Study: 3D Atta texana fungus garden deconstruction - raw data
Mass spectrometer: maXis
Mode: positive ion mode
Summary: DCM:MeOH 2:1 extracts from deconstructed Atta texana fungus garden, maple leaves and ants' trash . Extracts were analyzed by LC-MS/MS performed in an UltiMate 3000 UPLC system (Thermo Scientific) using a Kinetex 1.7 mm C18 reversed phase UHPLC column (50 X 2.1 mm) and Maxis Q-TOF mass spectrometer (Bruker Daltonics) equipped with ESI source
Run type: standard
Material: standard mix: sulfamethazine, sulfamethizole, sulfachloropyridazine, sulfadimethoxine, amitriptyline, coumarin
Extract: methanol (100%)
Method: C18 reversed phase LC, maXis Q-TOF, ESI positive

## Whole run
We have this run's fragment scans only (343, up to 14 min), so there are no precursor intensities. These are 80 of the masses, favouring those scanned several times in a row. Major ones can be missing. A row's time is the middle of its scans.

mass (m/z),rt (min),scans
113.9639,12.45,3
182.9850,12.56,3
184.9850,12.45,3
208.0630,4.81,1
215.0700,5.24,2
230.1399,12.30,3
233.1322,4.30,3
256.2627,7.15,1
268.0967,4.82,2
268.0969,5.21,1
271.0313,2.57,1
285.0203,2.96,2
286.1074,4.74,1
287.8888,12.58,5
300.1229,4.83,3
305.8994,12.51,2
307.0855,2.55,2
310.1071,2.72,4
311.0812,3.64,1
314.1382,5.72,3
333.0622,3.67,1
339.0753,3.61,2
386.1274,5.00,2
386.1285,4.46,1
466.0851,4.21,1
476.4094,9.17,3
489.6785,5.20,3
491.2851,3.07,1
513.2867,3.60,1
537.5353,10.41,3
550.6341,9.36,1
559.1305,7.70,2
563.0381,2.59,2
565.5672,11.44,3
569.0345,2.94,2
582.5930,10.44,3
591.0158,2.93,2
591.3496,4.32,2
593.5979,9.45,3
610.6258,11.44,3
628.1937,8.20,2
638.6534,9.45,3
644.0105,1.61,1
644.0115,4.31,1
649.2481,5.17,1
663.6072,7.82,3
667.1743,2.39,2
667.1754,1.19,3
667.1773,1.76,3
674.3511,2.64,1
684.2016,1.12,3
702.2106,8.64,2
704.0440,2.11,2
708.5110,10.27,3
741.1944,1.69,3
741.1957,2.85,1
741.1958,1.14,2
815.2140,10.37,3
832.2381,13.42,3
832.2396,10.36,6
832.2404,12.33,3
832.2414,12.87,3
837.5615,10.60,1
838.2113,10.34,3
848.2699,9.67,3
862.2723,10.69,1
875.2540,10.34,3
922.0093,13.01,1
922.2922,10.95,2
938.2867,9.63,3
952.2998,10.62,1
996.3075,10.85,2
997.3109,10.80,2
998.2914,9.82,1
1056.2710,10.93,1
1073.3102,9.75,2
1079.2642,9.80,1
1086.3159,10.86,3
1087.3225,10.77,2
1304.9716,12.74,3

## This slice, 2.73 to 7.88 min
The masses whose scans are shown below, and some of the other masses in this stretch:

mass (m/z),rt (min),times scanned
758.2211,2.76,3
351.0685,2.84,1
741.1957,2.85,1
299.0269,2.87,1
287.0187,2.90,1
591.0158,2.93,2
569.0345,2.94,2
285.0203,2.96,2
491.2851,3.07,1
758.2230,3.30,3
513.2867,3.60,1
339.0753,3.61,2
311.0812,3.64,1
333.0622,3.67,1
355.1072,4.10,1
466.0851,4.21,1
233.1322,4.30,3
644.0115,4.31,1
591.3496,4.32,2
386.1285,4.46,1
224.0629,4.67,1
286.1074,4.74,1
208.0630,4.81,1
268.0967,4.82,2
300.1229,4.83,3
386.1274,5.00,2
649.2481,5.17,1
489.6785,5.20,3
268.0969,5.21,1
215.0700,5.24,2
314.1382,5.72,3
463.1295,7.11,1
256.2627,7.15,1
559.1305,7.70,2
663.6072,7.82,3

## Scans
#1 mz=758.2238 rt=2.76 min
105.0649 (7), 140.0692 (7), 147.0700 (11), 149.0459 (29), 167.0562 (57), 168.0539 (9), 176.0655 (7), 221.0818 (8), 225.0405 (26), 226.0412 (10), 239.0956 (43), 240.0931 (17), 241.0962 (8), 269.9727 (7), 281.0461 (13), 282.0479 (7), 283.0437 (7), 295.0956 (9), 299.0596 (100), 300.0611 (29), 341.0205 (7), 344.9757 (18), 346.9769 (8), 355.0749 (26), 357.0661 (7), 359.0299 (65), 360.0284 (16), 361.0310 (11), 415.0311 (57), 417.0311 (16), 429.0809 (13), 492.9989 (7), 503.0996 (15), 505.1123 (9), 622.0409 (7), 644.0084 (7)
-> Likely siloxane background ion. A better scan would help confirm this. (p = 0.93)

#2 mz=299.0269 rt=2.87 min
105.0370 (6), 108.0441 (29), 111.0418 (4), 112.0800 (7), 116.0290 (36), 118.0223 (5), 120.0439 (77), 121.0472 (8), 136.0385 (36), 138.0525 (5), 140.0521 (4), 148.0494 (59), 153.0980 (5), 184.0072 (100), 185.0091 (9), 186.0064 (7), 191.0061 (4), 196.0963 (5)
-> Likely formula C10H10N4O3S2 ([M+H]+, ion C10H11N4O3S2+). (p = 0.96). Class: Benzene and substituted derivatives.
Chance of each structure for C10H10N4O3S2 [M+H]+:
- Cc1nnc(NS(=O)(=O)c2ccc(NC=O)cc2)s1 (in silico) 0.22
- something else 0.78
Peak formulas, by exact mass:
- m/z 191.0061 C4H7N4OS2+
- m/z 140.0521 C7H10NS+
- m/z 136.0385 C7H6NO2+
- m/z 120.0439 C7H6NO+
- m/z 108.0441 C6H6NO+

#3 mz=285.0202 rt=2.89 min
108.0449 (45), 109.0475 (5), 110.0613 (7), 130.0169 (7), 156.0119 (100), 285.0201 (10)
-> Likely Sulfachloropyridazine, Nc1ccc(S(=O)(=O)Nc2ccc(Cl)nn2)cc1 (C10H9ClN4O2S, [M+H]+). (p = 0.88). Class: Benzene and substituted derivatives.
Chance of each structure for C10H9ClN4O2S [M+H]+:
- Sulfachloropyridazine, Nc1ccc(S(=O)(=O)Nc2ccc(Cl)nn2)cc1 0.88
- Sulfaclozine, Nc1ccc(S(=O)(=O)Nc2cncc(Cl)n2)cc1 0.04
- something else 0.08
Peak formulas, by exact mass:
- m/z 285.0201 precursor
- m/z 156.0119 C6H6NO2S+
- m/z 130.0169 C4H5ClN3+
- m/z 108.0449 C6H6NO+

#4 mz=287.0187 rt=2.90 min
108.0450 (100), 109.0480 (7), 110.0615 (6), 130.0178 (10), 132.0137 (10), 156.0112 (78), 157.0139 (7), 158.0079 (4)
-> Low-mass fragments fit 108.0450 C6H6NO+. Candidate ion formulas, none certain: C12H7ClF3N2O+, score 0.66. If right, neutral C12H6ClF3N2O, [M+H]+.

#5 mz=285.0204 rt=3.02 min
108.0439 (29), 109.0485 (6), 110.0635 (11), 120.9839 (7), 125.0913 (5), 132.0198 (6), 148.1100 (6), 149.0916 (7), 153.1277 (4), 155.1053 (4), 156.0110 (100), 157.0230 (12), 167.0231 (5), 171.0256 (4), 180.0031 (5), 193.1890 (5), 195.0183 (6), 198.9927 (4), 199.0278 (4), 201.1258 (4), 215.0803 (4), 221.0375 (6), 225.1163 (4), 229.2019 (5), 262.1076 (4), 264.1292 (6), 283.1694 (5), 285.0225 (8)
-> [M+H]+ of C10H9ClN4O2S; best candidate, uncertain: Sulfaclozine, Nc1ccc(S(=O)(=O)Nc2cncc(Cl)n2)cc1. (p = 0.56). Class: Benzene and substituted derivatives.
Chance of each structure for C10H9ClN4O2S [M+H]+:
- Sulfaclozine, Nc1ccc(S(=O)(=O)Nc2cncc(Cl)n2)cc1 0.56
- Sulfachloropyridazine, Nc1ccc(S(=O)(=O)Nc2ccc(Cl)nn2)cc1 0.39
- something else 0.05
Peak formulas, by exact mass:
- m/z 285.0225 precursor
- m/z 221.0375 C10H9N2O2S+ loss of HClN2
- m/z 199.0278 C6H7N4O2S+ loss of C4H3Cl
- m/z 156.0110 C6H6NO2S+
- m/z 108.0439 C6H6NO+

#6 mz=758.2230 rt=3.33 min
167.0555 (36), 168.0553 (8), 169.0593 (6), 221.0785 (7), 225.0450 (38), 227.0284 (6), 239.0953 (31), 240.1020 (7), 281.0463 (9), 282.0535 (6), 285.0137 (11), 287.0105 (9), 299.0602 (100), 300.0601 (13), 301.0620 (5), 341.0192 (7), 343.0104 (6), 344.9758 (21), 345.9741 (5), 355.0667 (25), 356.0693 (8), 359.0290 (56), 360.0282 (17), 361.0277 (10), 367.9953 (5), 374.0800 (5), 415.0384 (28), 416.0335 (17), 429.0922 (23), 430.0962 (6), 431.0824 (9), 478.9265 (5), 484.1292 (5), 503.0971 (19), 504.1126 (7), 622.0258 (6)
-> Likely siloxane background ion. (p = 0.95)

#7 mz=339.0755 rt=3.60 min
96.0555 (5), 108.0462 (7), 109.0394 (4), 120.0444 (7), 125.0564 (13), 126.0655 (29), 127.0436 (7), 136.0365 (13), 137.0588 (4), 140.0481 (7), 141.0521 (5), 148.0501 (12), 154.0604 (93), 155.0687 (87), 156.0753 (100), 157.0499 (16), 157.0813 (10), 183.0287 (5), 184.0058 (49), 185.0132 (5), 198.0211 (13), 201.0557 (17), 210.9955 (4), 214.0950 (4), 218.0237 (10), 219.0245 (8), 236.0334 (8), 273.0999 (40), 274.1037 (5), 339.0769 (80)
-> Likely formula C13H14N4O5S ([M+H]+, ion C13H15N4O5S+). (p = 0.97). Class: Benzene and substituted derivatives.
Chance of each structure for C13H14N4O5S [M+H]+:
- COc1cc(NS(=O)(=O)c2ccc(NC=O)cc2)nc(OC)n1 0.49
- COc1cc(OC)nc(NS(=O)(=O)c2ccc(NC=O)cc2)n1 (in silico) 0.06
- something else 0.45
Peak formulas, by exact mass:
- m/z 339.0769 precursor
- m/z 236.0334 C6H10N3O5S+
- m/z 218.0237 C6H8N3O4S+
- m/z 201.0557 C7H11N3O2S+•
- m/z 198.0211 C8H8NO3S+
- m/z 185.0132 C5H5N4O2S+
- m/z 184.0058 C7H6NO3S+
- m/z 183.0287 C8H7O5+
- m/z 155.0687 C6H9N3O2+•
- m/z 154.0604 C6H8N3O2+
- m/z 148.0501 C7H6N3O+
- m/z 137.0588 C8H9O2+
- m/z 126.0655 C5H8N3O+
- m/z 125.0564 C2H9N2O4+
- m/z 120.0444 C7H6NO+
- m/z 109.0394 C5H5N2O+
- m/z 96.0555 C4H6N3+

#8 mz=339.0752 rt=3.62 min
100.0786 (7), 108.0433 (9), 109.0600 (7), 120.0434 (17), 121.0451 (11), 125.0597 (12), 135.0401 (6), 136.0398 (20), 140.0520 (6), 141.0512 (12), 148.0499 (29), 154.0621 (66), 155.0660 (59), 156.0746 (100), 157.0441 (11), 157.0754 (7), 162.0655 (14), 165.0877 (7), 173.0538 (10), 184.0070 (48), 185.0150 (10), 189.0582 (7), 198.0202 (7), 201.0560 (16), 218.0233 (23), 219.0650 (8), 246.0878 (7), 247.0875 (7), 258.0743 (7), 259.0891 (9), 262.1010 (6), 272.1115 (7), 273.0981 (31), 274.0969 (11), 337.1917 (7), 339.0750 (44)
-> Likely formula C13H14N4O5S ([M+H]+, ion C13H15N4O5S+). (p = 0.95). Class: Benzene and substituted derivatives.
Chance of each structure for C13H14N4O5S [M+H]+:
- COc1cc(NS(=O)(=O)c2ccc(NC=O)cc2)nc(OC)n1 0.49
- COc1cc(OC)nc(NS(=O)(=O)c2ccc(NC=O)cc2)n1 (in silico) 0.06
- something else 0.45
Peak formulas, by exact mass:
- m/z 339.0750 precursor
- m/z 273.0981 C13H13N4O3+ loss of H2O2S
- m/z 246.0878 C12H12N3O3+ loss of CH3NO2S
- m/z 218.0233 C6H8N3O4S+
- m/z 201.0560 C7H11N3O2S+•
- m/z 184.0070 C7H6NO3S+
- m/z 162.0655 C8H8N3O+
- m/z 154.0621 C8H10O3+•
- m/z 148.0499 C7H6N3O+
- m/z 141.0512 C2H9N2O5+
- m/z 140.0520 C7H10NS+
- m/z 136.0398 C7H6NO2+
- m/z 135.0401 C3H7N2O4+
- m/z 125.0597 C7H9O2+
- m/z 120.0434 C7H6NO+
- m/z 109.0600 C2H9N2O3+

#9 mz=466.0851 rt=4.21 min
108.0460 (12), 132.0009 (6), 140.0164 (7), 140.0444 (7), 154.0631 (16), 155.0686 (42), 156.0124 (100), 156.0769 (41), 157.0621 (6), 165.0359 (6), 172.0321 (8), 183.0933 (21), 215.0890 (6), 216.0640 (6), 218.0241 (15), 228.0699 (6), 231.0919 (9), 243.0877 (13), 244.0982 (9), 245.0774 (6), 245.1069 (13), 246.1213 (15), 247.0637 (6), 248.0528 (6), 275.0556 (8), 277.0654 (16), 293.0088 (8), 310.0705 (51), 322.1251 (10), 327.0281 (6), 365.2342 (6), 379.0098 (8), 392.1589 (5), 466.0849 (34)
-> Likely formula C18H19N5O6S2 ([M+H]+, ion C18H20N5O6S2+). (p = 0.78). Class: Benzene and substituted derivatives.
Chance of each structure for C18H19N5O6S2 [M+H]+:
- COc1cc(NS(=O)(=O)c2ccc(NS(=O)(=O)c3ccc(N)cc3)cc2)nc(OC)n1 0.20
- COc1ncnc(NS(=O)(=O)c2ccc(NS(=O)(=O)c3ccc(N)cc3)cc2)c1OC 0.16
- something else 0.64
Peak formulas, by exact mass:
- m/z 466.0849 precursor
- m/z 228.0699 C10H14NO3S+
- m/z 215.0890 C14H15S+
- m/z 165.0359 C9H9OS+
- m/z 156.0769 C6H10N3O2+
- m/z 155.0686 C6H9N3O2+•
- m/z 154.0631 C8H10O3+•
- m/z 140.0444 C5H6N3O2+
- m/z 140.0164 C6H6NOS+

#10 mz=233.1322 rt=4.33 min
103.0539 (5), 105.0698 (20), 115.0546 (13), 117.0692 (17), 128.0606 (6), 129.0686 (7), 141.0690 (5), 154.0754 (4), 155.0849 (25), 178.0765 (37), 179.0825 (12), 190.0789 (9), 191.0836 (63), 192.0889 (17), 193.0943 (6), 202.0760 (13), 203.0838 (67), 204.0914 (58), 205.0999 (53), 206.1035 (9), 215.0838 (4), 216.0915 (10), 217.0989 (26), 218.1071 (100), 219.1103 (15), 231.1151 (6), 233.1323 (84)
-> Ion formula probably C18H17+. This spectrum alone may not be enough to confirm it.

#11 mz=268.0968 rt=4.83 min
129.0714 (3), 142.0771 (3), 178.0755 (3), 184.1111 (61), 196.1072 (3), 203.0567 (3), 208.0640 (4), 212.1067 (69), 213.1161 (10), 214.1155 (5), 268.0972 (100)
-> Ion formula probably C16H14NO3+. A better scan would help confirm this. (p = 0.75).
Peak formulas, by exact mass:
- m/z 268.0972 precursor
- m/z 212.1067 C14H14NO+ loss of C2O2
- m/z 184.1111 C13H14N+ loss of C3O3

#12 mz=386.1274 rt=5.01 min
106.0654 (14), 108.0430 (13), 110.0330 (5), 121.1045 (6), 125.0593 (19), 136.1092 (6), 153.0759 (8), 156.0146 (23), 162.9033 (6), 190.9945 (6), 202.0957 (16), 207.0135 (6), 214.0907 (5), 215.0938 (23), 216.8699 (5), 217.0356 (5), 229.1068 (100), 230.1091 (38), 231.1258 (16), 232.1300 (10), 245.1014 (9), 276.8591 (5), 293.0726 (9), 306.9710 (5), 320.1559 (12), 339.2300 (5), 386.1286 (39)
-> Ion formula probably C18H20N5O3S+.

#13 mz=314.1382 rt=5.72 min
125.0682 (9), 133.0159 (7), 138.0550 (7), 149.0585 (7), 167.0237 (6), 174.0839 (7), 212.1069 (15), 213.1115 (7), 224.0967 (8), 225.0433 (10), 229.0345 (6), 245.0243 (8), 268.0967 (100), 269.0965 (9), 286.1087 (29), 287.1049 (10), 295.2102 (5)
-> Likely Coumarin 314, CCOC(=O)c1cc2cc3c4c(c2oc1=O)CCCN4CCC3 (C18H19NO4, [M+H]+). A better scan would help confirm this. (p = 0.74).
Chance of each structure for C18H19NO4 [M+H]+:
- Coumarin 314, CCOC(=O)c1cc2cc3c4c(c2oc1=O)CCCN4CCC3 0.74
- something else 0.26
Peak formulas, by exact mass:
- m/z 268.0967 C16H14NO3+ loss of C2H6O
- m/z 212.1069 C14H14NO+
- m/z 138.0550 C7H8NO2+

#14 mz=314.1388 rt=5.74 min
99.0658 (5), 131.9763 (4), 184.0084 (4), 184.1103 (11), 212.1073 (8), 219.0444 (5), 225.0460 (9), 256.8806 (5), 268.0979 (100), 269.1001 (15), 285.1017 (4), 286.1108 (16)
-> Likely Coumarin 314, CCOC(=O)c1cc2cc3c4c(c2oc1=O)CCCN4CCC3 (C18H19NO4, [M+H]+). A better scan would help confirm this. (p = 0.74).
Chance of each structure for C18H19NO4 [M+H]+:
- Coumarin 314, CCOC(=O)c1cc2cc3c4c(c2oc1=O)CCCN4CCC3 0.74
- something else 0.26
Peak formulas, by exact mass:
- m/z 268.0979 C16H14NO3+ loss of C2H6O
- m/z 212.1073 C14H14NO+

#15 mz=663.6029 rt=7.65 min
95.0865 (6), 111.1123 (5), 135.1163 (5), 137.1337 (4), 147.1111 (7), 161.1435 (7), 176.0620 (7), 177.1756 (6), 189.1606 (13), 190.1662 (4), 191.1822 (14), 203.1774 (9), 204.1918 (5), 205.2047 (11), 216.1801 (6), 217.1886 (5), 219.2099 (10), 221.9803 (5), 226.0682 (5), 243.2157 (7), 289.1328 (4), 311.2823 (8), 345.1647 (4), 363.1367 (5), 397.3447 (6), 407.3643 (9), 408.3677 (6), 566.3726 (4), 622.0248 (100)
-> Ion formula probably C46H79O2+. A better scan would help confirm this. Much of the strong signal is not assigned to this ion.

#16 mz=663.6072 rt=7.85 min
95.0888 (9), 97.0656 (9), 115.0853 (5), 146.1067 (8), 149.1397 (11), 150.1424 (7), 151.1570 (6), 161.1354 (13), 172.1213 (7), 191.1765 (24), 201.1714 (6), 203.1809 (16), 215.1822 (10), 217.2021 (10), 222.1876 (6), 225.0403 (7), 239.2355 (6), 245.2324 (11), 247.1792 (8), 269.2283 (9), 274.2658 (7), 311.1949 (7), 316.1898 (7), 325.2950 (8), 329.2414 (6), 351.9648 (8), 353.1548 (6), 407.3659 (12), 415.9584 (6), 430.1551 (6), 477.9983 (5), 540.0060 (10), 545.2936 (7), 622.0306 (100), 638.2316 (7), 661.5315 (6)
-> Composition C46H79O2+; not identified further. A better scan would help confirm this. Much of the strong signal is not assigned to this ion.

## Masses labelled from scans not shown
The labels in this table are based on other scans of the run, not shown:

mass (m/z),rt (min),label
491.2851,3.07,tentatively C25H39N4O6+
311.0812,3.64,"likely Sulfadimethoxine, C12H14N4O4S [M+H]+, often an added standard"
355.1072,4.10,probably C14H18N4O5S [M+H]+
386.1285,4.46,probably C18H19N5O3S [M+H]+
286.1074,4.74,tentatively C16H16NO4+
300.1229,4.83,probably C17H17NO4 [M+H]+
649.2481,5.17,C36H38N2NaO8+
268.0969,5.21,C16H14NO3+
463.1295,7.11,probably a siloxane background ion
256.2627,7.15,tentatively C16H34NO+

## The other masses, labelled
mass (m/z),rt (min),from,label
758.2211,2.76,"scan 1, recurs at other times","probably a siloxane background ion (perhaps background, or a peak's tail)"
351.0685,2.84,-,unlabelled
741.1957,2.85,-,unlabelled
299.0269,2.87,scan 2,probably C10H10N4O3S2 [M+H]+
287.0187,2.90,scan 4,unlabelled
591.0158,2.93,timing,"probably [2M+Na]+ of the molecule that gives 285.0203 (likely Sulfachloropyridazine), often an added standard"
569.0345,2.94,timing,"probably [2M+H]+ of the molecule that gives 285.0203 (likely Sulfachloropyridazine), often an added standard"
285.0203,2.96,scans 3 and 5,"likely Sulfachloropyridazine, C10H9ClN4O2S [M+H]+, often an added standard"
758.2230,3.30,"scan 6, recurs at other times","probably a siloxane background ion (perhaps background, or a peak's tail)"
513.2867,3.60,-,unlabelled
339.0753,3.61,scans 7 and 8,probably C13H14N4O5S [M+H]+
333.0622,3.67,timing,"probably [M+Na]+ of the molecule that gives 311.0812 (likely Sulfadimethoxine), often an added standard"
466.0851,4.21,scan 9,probably C18H19N5O6S2 [M+H]+
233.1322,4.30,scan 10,tentatively C18H17+
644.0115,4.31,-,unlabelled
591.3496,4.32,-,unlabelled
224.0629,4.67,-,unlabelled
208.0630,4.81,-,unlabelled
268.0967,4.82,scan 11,tentatively C16H14NO3+
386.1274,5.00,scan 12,tentatively C18H20N5O3S+
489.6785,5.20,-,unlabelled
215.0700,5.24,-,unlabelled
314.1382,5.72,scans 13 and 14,"likely Coumarin 314, C18H19NO4 [M+H]+, usually a lab contaminant"
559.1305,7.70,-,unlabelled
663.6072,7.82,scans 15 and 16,tentatively C46H79O2+ (the spectrum may be mixed)

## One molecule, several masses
- At 2.96 min, 3 masses probably come from one molecule, likely Sulfachloropyridazine (C10H9ClN4O2S), often an added standard: 285.0203 [M+H]+, 569.0345 [2M+H]+ and 591.0158 [2M+Na]+.
- At 3.64 min, 2 masses probably come from one molecule, likely Sulfadimethoxine (C12H14N4O4S), often an added standard: 311.0812 [M+H]+ and 333.0622 [M+Na]+.